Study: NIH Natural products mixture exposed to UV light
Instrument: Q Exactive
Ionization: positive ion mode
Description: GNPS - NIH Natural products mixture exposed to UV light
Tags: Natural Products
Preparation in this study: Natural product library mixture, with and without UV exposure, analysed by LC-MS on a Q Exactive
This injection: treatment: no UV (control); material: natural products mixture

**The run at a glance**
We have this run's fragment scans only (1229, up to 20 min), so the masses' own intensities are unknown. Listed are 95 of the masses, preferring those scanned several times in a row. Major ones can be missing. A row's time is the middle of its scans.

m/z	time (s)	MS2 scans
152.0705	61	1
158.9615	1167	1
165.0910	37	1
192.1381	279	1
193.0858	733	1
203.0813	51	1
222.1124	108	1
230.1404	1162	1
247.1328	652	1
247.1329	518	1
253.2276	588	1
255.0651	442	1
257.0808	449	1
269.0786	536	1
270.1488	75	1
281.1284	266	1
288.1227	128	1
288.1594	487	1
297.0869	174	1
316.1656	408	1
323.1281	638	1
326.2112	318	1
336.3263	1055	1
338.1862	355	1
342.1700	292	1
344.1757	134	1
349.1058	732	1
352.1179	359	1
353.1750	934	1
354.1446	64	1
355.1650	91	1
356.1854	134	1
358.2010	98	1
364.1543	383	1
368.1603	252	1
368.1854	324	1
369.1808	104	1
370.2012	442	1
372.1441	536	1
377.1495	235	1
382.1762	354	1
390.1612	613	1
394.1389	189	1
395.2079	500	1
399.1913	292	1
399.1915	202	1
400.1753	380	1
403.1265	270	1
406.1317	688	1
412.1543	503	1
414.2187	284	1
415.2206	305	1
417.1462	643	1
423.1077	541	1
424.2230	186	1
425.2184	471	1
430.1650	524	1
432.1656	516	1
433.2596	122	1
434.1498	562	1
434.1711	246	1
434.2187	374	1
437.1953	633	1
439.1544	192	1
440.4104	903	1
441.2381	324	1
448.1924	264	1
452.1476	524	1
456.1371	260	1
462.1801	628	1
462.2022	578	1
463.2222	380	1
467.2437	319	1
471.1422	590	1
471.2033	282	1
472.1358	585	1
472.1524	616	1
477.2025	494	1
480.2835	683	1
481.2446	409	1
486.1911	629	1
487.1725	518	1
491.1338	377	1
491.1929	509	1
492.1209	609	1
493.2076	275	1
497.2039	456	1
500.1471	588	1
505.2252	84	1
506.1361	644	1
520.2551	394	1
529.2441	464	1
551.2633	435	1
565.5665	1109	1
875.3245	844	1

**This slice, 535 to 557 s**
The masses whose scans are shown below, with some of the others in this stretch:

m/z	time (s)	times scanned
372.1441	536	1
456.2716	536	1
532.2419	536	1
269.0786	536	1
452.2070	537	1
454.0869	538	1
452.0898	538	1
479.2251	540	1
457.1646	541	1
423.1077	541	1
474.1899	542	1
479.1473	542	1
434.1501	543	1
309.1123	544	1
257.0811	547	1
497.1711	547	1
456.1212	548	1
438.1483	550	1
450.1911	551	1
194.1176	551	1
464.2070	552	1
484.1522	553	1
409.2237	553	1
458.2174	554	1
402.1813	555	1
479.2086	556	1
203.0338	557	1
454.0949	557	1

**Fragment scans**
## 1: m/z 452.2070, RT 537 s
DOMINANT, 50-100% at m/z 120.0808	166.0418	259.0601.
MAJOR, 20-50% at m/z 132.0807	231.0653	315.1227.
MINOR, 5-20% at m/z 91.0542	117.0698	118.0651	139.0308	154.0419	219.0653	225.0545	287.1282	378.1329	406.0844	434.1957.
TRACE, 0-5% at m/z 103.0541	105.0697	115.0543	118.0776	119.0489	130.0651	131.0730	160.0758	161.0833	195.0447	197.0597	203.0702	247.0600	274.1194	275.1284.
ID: [M+H]+ of C26H29NO6, probably Cc1c(C)c2c(OCC(=O)NCC(O)c3ccccc3)cc3c(c2oc1=O)CCC(C)(C)O3. Estimated probability 0.76. Class: Coumarins and derivatives.
Structure candidates for C26H29NO6 [M+H]+, most likely first:
Cc1c(C)c2c(OCC(=O)NCC(O)c3ccccc3)cc3c(c2oc1=O)CCC(C)(C)O3 (0.76)
something else (0.24)
Peak assignments:
91.0542 = C7H7+ benzyl/tropylium
115.0543 = C9H7+
117.0698 = C9H9+
118.0651 = C8H8N+
119.0489 = C8H7O+
120.0808 = C8H10N+
130.0651 = C9H8N+
132.0807 = C9H10N+
154.0419 = C11H6O+•
160.0758 = C10H10NO+
219.0653 = C12H11O4+
225.0545 = C14H9O3+
231.0653 = C13H11O4+
247.0600 = C13H11O5+
259.0601 = C14H11O5+
275.1284 = C16H19O4+ (piece *Oc1cc2c(c3oc(=O)c(C)c(C)c13)CCC(C)(C)O2)
287.1282 = C17H19O4+ (piece *COc1cc2c(c3oc(=O)c(C)c(C)c13)CCC(C)(C)O2)
315.1227 = C18H19O5+ (piece *C(=O)COc1cc2c(c3oc(=O)c(C)c(C)c13)CCC(C)(C)O2)
378.1329 = C22H20NO5+
434.1957 = C26H28NO5+

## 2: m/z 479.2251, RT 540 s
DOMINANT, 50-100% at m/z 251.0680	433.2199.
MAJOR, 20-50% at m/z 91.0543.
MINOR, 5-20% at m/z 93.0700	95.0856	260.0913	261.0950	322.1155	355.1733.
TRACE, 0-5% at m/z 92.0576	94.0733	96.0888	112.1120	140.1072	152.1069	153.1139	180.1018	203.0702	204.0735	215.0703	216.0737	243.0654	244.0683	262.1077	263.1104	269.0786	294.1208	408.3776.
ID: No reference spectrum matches. Formula: undetermined. Neutral losses: CH2O2 to 433.2199. By mass alone: 95.0856 C7H11+, 93.0700 C7H9+, 91.0543 C7H7+. Often a marker: 91.0543 (benzyl or tropylium); isomers are possible.

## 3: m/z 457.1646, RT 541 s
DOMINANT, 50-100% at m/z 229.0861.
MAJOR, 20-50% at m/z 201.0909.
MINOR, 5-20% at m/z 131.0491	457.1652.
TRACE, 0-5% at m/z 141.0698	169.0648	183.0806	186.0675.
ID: The ion is C28H25O6+. Estimated probability 0.91.
Peak assignments:
131.0491 = C9H7O+
201.0909 = C13H13O2+
229.0861 = C14H13O3+
457.1652 = C28H25O6+ precursor

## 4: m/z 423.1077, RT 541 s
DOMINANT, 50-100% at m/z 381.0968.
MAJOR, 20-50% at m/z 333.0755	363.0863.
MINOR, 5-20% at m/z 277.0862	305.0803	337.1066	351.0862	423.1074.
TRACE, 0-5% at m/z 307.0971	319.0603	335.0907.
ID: [M+H]+ of C23H18O8; best candidate, uncertain: Acetyldiphyllin, COc1cc2c(OC(C)=O)c3c(c(-c4ccc5c(c4)OCO5)c2cc1OC)C(=O)OC3. Estimated probability 0.51.
Structure candidates for C23H18O8 [M+H]+, most likely first:
Acetyldiphyllin, COc1cc2c(OC(C)=O)c3c(c(-c4ccc5c(c4)OCO5)c2cc1OC)C(=O)OC3 (0.51)
COc1cc2cc3c(c(-c4cc5c(cc4OC(C)=O)OCO5)c2cc1OC)C(=O)OC3 (0.05)
something else (0.44)
Peak assignments:
277.0862 = C18H13O3+
305.0803 = C19H13O4+
319.0603 = C19H11O5+
333.0755 = C20H13O5+
337.1066 = C20H17O5+
351.0862 = C20H15O6+
363.0863 = C21H15O6+
381.0968 = C21H17O7+
423.1074 = C23H19O8+ precursor

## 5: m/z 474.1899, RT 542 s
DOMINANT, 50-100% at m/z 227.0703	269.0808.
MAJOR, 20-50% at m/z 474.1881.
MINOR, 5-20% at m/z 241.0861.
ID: Elutes with scan 1, and together they fit one molecule, C26H29NO6, as [M+H]+ there and [M+Na]+ here. Without that clue: Ion formula probably C28H28NO6+. Estimated probability 0.72.
Peak assignments:
227.0703 = C14H11O3+
241.0861 = C15H13O3+
269.0808 = C16H13O4+
474.1881 = C28H28NO6+ precursor

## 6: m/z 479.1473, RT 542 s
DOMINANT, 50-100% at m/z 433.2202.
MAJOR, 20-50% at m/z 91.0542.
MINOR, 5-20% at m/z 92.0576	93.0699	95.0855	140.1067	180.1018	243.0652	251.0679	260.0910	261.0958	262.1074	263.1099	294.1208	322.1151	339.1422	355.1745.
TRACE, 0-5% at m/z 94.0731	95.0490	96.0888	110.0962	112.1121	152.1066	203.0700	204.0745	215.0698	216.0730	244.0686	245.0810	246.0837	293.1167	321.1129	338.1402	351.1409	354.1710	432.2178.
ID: Ion formula probably C28H24NaO6+. This ion alone may not settle the call. Some main peaks are unassigned, so the spectrum may be mixed.

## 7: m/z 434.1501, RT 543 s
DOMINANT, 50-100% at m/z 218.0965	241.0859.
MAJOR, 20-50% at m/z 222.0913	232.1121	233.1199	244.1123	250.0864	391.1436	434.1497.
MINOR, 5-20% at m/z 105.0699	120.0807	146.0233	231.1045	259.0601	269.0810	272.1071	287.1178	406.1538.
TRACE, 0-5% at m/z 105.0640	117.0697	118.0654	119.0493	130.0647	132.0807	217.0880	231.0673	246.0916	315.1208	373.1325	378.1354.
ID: Ion formula probably C27H20N3O3+. Estimated probability 0.68.
Structure candidates for C27H21N3O4 [M+H-H2O]+, most likely first:
Cc1ccc(C2c3[nH]c4ccccc4c3CC3C(=O)N(c4ccccc4C(=O)O)C(=O)N32)cc1 (0.18)
Cc1cccc(C2c3[nH]c4ccccc4c3CC3C(=O)N(c4ccccc4C(=O)O)C(=O)N32)c1 (0.06)
Cc1ccccc1C1c2[nH]c3ccccc3c2CC2C(=O)N(c3ccccc3C(=O)O)C(=O)N21 (0.05)
something else (0.71)
Peak assignments:
105.0699 = C8H9+
120.0807 = C8H10N+
218.0965 = C16H12N+
222.0913 = C15H12NO+
231.1045 = C17H13N+•
232.1121 = C17H14N+
233.1199 = C17H15N+•
241.0859 = C15H13O3+
244.1123 = C18H14N+
250.0864 = C16H12NO2+
272.1071 = C19H14NO+
287.1178 = C19H15N2O+
391.1436 = C26H19N2O2+
406.1538 = C26H20N3O2+
434.1497 = C27H20N3O3+ precursor

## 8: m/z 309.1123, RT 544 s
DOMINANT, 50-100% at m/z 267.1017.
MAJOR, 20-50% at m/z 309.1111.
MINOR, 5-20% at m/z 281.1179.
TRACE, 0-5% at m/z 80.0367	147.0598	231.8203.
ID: C19H17O4+; most likely C19H16O4 as [M+H]+. No structure assigned. Estimated probability 0.72.
Peak assignments:
267.1017 = C17H15O3+
281.1179 = C18H17O3+
309.1111 = C19H17O4+ precursor

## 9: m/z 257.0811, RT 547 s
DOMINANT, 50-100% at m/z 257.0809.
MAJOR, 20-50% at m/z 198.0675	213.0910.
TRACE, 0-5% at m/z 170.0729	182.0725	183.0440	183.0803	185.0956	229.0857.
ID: Likely 3,8-dimethoxybenzo[c]chromen-6-one, COc1ccc2c(c1)oc(=O)c1cc(OC)ccc12 or a close isomer (C15H12O4, [M+H]+). Estimated probability 0.76. Class: Coumarins and derivatives.
Structure candidates for C15H12O4 [M+H]+, most likely first:
3,8-dimethoxybenzo[c]chromen-6-one, COc1ccc2c(c1)oc(=O)c1cc(OC)ccc12 (0.41)
3,9-dimethoxybenzo[c]chromen-6-one, COc1ccc2c(c1)oc(=O)c1ccc(OC)cc12 (0.11)
3,10-dimethoxybenzo[c]chromen-6-one, COc1ccc2c(c1)oc(=O)c1cccc(OC)c12 (0.04)
something else (0.44)
Peak assignments:
183.0440 = C12H7O2+
198.0675 = C13H10O2+•
213.0910 = C14H13O2+
257.0809 = C15H13O4+ precursor

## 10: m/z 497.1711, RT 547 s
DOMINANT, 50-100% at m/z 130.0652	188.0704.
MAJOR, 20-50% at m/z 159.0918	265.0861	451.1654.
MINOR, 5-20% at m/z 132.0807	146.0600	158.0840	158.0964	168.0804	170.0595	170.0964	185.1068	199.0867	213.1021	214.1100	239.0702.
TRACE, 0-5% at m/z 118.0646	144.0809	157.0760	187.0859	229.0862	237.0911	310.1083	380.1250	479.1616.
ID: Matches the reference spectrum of EiM07-19711. Formula C29H24N2O6, ion [M+H]+, structure c12ccc(OC(C)C(=O)NC(Cc3c[nH]c4ccccc34)C(=O)O)cc1oc(=O)cc2-c1ccccc1. No standard was run, so an isomer is possible.
Peak assignments:
130.0652 = C9H8N+ indolylmethyl (quinolinium)
132.0807 = C9H10N+ (piece *Cc1c[nH]c2ccccc12)
144.0809 = C10H10N+
146.0600 = C9H8NO+
157.0760 = C10H9N2+
158.0840 = C10H10N2+•
158.0964 = C11H12N+
159.0918 = C10H11N2+ tryptophan immonium
168.0804 = C12H10N+
170.0595 = C11H8NO+
170.0964 = C12H12N+
185.1068 = C12H13N2+
187.0859 = C11H11N2O+
188.0704 = C11H10NO2+ (piece *C(Cc1c[nH]c2ccccc12)C(=O)O)
199.0867 = C12H11N2O+
213.1021 = C13H13N2O+
214.1100 = C13H14N2O+•
239.0702 = C15H11O3+ (piece *Oc1ccc2c(-c3ccccc3)cc(=O)oc2c1)
265.0861 = C17H13O3+ (piece *C(C)Oc1ccc2c(-c3ccccc3)cc(=O)oc2c1)
451.1654 = C28H23N2O4+

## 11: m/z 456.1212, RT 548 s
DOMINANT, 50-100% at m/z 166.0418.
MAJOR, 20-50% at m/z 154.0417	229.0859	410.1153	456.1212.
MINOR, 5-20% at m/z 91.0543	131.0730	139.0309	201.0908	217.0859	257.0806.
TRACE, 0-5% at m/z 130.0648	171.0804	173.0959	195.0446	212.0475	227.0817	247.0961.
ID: Level 3: C24H22ClNO6 | [M+H]+ | c1(CC(NC(=O)COc2ccc3c4c(c(=O)oc3c2)CCCC4)C(=O)O)ccc(Cl)cc1 or isomer The isomer Cc1cc(OCC(=O)NC(Cc2ccc(Cl)cc2)C(=O)O)c2c3c(c(=O)oc2c1)CCC3 fits about as well.
Peak assignments:
130.0648 = C9H8N+
139.0309 = C8H8Cl+
154.0417 = C8H9ClN+
166.0418 = C9H9ClN+
171.0804 = C12H11O+
173.0959 = C12H13O+
201.0908 = C13H13O2+
217.0859 = C13H13O3+
229.0859 = C14H13O3+
257.0806 = C15H13O4+
410.1153 = C23H21ClNO4+
456.1212 = C24H23ClNO6+ precursor

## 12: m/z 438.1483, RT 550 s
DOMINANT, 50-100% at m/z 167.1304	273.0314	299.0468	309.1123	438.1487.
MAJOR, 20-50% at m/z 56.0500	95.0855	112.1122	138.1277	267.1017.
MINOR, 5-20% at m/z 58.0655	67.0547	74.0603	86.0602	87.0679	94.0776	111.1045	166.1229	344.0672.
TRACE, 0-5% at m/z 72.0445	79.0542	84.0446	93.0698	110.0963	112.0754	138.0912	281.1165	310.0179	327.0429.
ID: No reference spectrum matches. Formula: undetermined. By mass alone: 166.1229 C10H16NO+, 138.1277 C9H16N+, 112.1122 C7H14N+, 95.0855 C7H11+, 86.0602 C4H8NO+, 74.0603 C3H8NO+, 58.0655 C3H8N+.

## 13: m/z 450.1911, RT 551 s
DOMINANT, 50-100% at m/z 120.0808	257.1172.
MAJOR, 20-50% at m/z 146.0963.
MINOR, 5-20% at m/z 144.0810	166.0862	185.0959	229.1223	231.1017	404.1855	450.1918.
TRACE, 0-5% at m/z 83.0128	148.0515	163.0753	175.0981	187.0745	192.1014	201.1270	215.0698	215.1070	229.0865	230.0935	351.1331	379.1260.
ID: C26H27NO6, [M+H]+, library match (level 2). SMILES Cc1c(OC(C)C(=O)NC(Cc2ccccc2)C(=O)O)ccc2c3c(c(=O)oc12)CCCC3 Stereochemistry is not determined.
Peak assignments:
83.0128 = C4H3O2+
120.0808 = C8H10N+ phenylalanine immonium
146.0963 = C10H12N+
166.0862 = C9H12NO2+ (piece *NC(Cc1ccccc1)C(=O)O)
185.0959 = C13H13O+
192.1014 = C11H14NO2+
201.1270 = C14H17O+
215.0698 = C13H11O3+
215.1070 = C14H15O2+ (piece *c1ccc2c3c(c(=O)oc2c1C)CCCC3)
229.0865 = C14H13O3+ (piece *Oc1ccc2c3c(c(=O)oc2c1C)CCCC3)
229.1223 = C15H17O2+
231.1017 = C14H15O3+ (piece *Oc1ccc2c3c(c(=O)oc2c1C)CCCC3)
257.1172 = C16H17O3+ (piece *C(C)Oc1ccc2c3c(c(=O)oc2c1C)CCCC3)
404.1855 = C25H26NO4+
450.1918 = C26H28NO6+ precursor

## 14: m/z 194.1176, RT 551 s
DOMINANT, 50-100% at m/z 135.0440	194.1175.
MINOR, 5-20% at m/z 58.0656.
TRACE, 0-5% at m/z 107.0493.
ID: [M]+ of C11H16NO2; a weak lead is (4-carboxyphenyl)methyl-trimethylazanium, C[N+](C)(C)Cc1ccc(C(=O)O)cc1 or something close to it. Estimated probability 0.52.
Structure candidates for C11H16NO2 [M]+, most likely first:
(4-carboxyphenyl)methyl-trimethylazanium, C[N+](C)(C)Cc1ccc(C(=O)O)cc1 (0.39)
(3-carboxyphenyl)methyl-trimethylazanium, C[N+](C)(C)Cc1cccc(C(=O)O)c1 (0.06)
something else (0.55)
Peak assignments:
58.0656 = C3H8N+
107.0493 = C7H7O+
135.0440 = C8H7O2+
194.1175 = C11H16NO2+ precursor

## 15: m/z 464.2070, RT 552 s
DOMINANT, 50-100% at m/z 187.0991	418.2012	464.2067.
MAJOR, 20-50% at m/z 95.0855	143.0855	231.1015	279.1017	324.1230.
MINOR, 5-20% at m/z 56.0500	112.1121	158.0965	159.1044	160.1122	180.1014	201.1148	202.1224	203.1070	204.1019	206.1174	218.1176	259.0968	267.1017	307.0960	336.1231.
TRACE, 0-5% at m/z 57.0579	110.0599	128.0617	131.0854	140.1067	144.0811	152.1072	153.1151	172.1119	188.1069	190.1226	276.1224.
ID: [M+H]+ of C27H29NO6; a weak lead is CCCc1cc(=O)oc2c(C)c(OCC(=O)N3CCC(C(=O)O)(c4ccccc4)CC3)ccc12 or something close to it. Estimated probability 0.51. Class: Piperidines.
Peak assignments:
56.0500 = C3H6N+
95.0855 = C7H11+
112.1121 = C7H14N+
143.0855 = C11H11+
158.0965 = C11H12N+
160.1122 = C11H14N+
180.1014 = C10H14NO2+
187.0991 = C12H13NO+•
202.1224 = C13H16NO+
203.1070 = C13H15O2+
204.1019 = C12H14NO2+
206.1174 = C12H16NO2+
218.1176 = C13H16NO2+
231.1015 = C14H15O3+
259.0968 = C15H15O4+
267.1017 = C17H15O3+
276.1224 = C15H18NO4+
279.1017 = C18H15O3+
307.0960 = C19H15O4+
324.1230 = C19H18NO4+
336.1231 = C20H18NO4+
418.2012 = C26H28NO4+
464.2067 = C27H30NO6+ precursor

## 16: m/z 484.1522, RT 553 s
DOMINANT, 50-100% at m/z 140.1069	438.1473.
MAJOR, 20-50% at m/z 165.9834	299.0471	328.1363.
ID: [M+H]+ of C26H26ClNO6; best candidate, uncertain: CC(Oc1ccc2cc(-c3ccc(Cl)cc3)c(=O)oc2c1)C(=O)NCC1CCC(C(=O)O)CC1. Estimated probability 0.52.
Structure candidates for C26H26ClNO6 [M+H]+, most likely first:
CC(Oc1ccc2cc(-c3ccc(Cl)cc3)c(=O)oc2c1)C(=O)NCC1CCC(C(=O)O)CC1 (0.52)
CC(Oc1cc2oc(=O)cc(-c3ccccc3)c2cc1Cl)C(=O)NCC1CCC(C(=O)O)CC1 (0.10)
something else (0.38)
Peak assignments:
140.1069 = C8H14NO+
299.0471 = C17H12ClO3+
438.1473 = C25H25ClNO4+

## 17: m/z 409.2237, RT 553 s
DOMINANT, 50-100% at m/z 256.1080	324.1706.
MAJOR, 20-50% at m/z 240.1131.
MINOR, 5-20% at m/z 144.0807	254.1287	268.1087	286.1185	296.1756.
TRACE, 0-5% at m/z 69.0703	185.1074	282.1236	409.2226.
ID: Level 3: C23H28N4O3 | [M+H]+ | CC(C)CC(C(=O)NC1CC1)N1C(=O)N2CCc3c([nH]c4ccccc34)C2(C)C1=O or isomer.
Peak assignments:
144.0807 = C10H10N+
185.1074 = C12H13N2+
240.1131 = C14H14N3O+
254.1287 = C15H16N3O+
256.1080 = C14H14N3O2+
268.1087 = C15H14N3O2+
282.1236 = C16H16N3O2+
286.1185 = C15H16N3O3+
296.1756 = C18H22N3O+
324.1706 = C19H22N3O2+
409.2226 = C23H29N4O3+ precursor

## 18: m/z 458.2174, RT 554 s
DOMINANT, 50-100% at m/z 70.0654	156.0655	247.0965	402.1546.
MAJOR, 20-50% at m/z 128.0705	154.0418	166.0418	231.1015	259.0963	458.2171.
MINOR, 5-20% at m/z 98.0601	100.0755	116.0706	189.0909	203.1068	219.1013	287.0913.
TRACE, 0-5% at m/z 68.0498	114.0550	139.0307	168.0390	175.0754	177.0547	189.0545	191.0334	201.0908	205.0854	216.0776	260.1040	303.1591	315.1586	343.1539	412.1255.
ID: Level 3: C25H31NO7 | [M+H]+ | CCCCc1cc(=O)oc2c3c(cc(OCC(=O)N4CCCC4C(=O)O)c12)OC(C)(C)CC3 or isomer.
Peak assignments:
98.0601 = C5H8NO+
100.0755 = C5H10NO+
114.0550 = C5H8NO2+
116.0706 = C5H10NO2+
128.0705 = C6H10NO2+
156.0655 = C7H10NO3+
177.0547 = C10H9O3+
189.0545 = C11H9O3+
191.0334 = C10H7O4+
201.0908 = C13H13O2+
205.0854 = C12H13O3+
219.1013 = C13H15O3+
231.1015 = C14H15O3+
247.0965 = C14H15O4+
259.0963 = C15H15O4+
287.0913 = C16H15O5+
303.1591 = C18H23O4+
315.1586 = C19H23O4+
343.1539 = C20H23O5+
402.1546 = C21H24NO7+
458.2171 = C25H32NO7+ precursor

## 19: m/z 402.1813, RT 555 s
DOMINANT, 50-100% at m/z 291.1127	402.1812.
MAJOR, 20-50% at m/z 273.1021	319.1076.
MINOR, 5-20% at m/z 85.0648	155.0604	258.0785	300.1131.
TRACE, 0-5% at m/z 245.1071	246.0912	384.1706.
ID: C24H24N3O3+; most likely C24H23N3O3 as [M+H]+. No structure assigned. Estimated probability 1.00.
Structure candidates for C24H23N3O3 [M+H]+, most likely first:
COc1ccccc1-c1nc(C(=O)NCC2CCCO2)cc2c1[nH]c1ccccc12 (0.17)
COc1cccc(-c2nc(C(=O)NCC3CCCO3)cc3c2[nH]c2ccccc23)c1 (0.09)
something else (0.74)
Peak assignments:
85.0648 = C5H9O+
155.0604 = C10H7N2+
273.1021 = C18H13N2O+
291.1127 = C18H15N2O2+
300.1131 = C19H14N3O+
319.1076 = C19H15N2O3+
402.1812 = C24H24N3O3+ precursor

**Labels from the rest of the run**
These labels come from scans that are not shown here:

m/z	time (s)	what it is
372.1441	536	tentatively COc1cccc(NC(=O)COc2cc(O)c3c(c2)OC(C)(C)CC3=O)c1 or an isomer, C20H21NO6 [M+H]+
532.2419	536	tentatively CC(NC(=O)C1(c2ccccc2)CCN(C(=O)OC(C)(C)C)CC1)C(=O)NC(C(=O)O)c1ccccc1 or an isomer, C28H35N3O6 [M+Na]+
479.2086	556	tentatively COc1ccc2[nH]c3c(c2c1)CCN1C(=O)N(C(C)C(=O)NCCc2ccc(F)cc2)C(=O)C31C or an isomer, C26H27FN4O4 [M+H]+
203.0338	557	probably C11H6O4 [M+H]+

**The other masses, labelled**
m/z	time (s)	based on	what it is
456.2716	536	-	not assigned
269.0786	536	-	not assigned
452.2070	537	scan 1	likely Cc1c(C)c2c(OCC(=O)NCC(O)c3ccccc3)cc3c(c2oc1=O)CCC(C)(C)O3, C26H29NO6 [M+H]+
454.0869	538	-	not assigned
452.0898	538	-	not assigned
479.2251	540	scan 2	not assigned
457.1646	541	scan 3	C28H25O6+
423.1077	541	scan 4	tentatively Acetyldiphyllin, C23H18O8 [M+H]+
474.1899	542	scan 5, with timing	tentatively C28H28NO6+, though it may just be [M+Na]+ of the molecule that gives 452.2070 (C26H29NO6)
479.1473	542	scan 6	tentatively C28H24NaO6+ (the spectrum may be mixed)
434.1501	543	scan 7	tentatively C27H20N3O3+
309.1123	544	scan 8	probably C19H16O4 [M+H]+
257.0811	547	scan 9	likely 3,8-dimethoxybenzo[c]chromen-6-one or an isomer, C15H12O4 [M+H]+
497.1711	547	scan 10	putatively EiM07-19711, C29H24N2O6 [M+H]+
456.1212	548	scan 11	tentatively O=C(COc1ccc2c3c(c(=O)oc2c1)CCCC3)NC(Cc1ccc(Cl)cc1)C(=O)O or an isomer, C24H22ClNO6 [M+H]+
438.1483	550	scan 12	not assigned
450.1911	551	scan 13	putatively Cc1c(OC(C)C(=O)NC(Cc2ccccc2)C(=O)O)ccc2c3c(c(=O)oc12)CCCC3, C26H27NO6 [M+H]+
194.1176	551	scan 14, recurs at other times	tentatively (4-carboxyphenyl)methyl-trimethylazanium or an isomer, C11H16NO2 [M]+, usually a lab contaminant (perhaps background, or a peak's tail)
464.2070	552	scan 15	tentatively CCCc1cc(=O)oc2c(C)c(OCC(=O)N3CCC(C(=O)O)(c4ccccc4)CC3)ccc12 or an isomer, C27H29NO6 [M+H]+
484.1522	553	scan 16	tentatively CC(Oc1ccc2cc(-c3ccc(Cl)cc3)c(=O)oc2c1)C(=O)NCC1CCC(C(=O)O)CC1, C26H26ClNO6 [M+H]+
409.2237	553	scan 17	tentatively CC(C)CC(C(=O)NC1CC1)N1C(=O)N2CCc3c([nH]c4ccccc34)C2(C)C1=O or an isomer, C23H28N4O3 [M+H]+
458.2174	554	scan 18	tentatively CCCCc1cc(=O)oc2c3c(cc(OCC(=O)N4CCCC4C(=O)O)c12)OC(C)(C)CC3 or an isomer, C25H31NO7 [M+H]+
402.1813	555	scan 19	probably C24H23N3O3 [M+H]+
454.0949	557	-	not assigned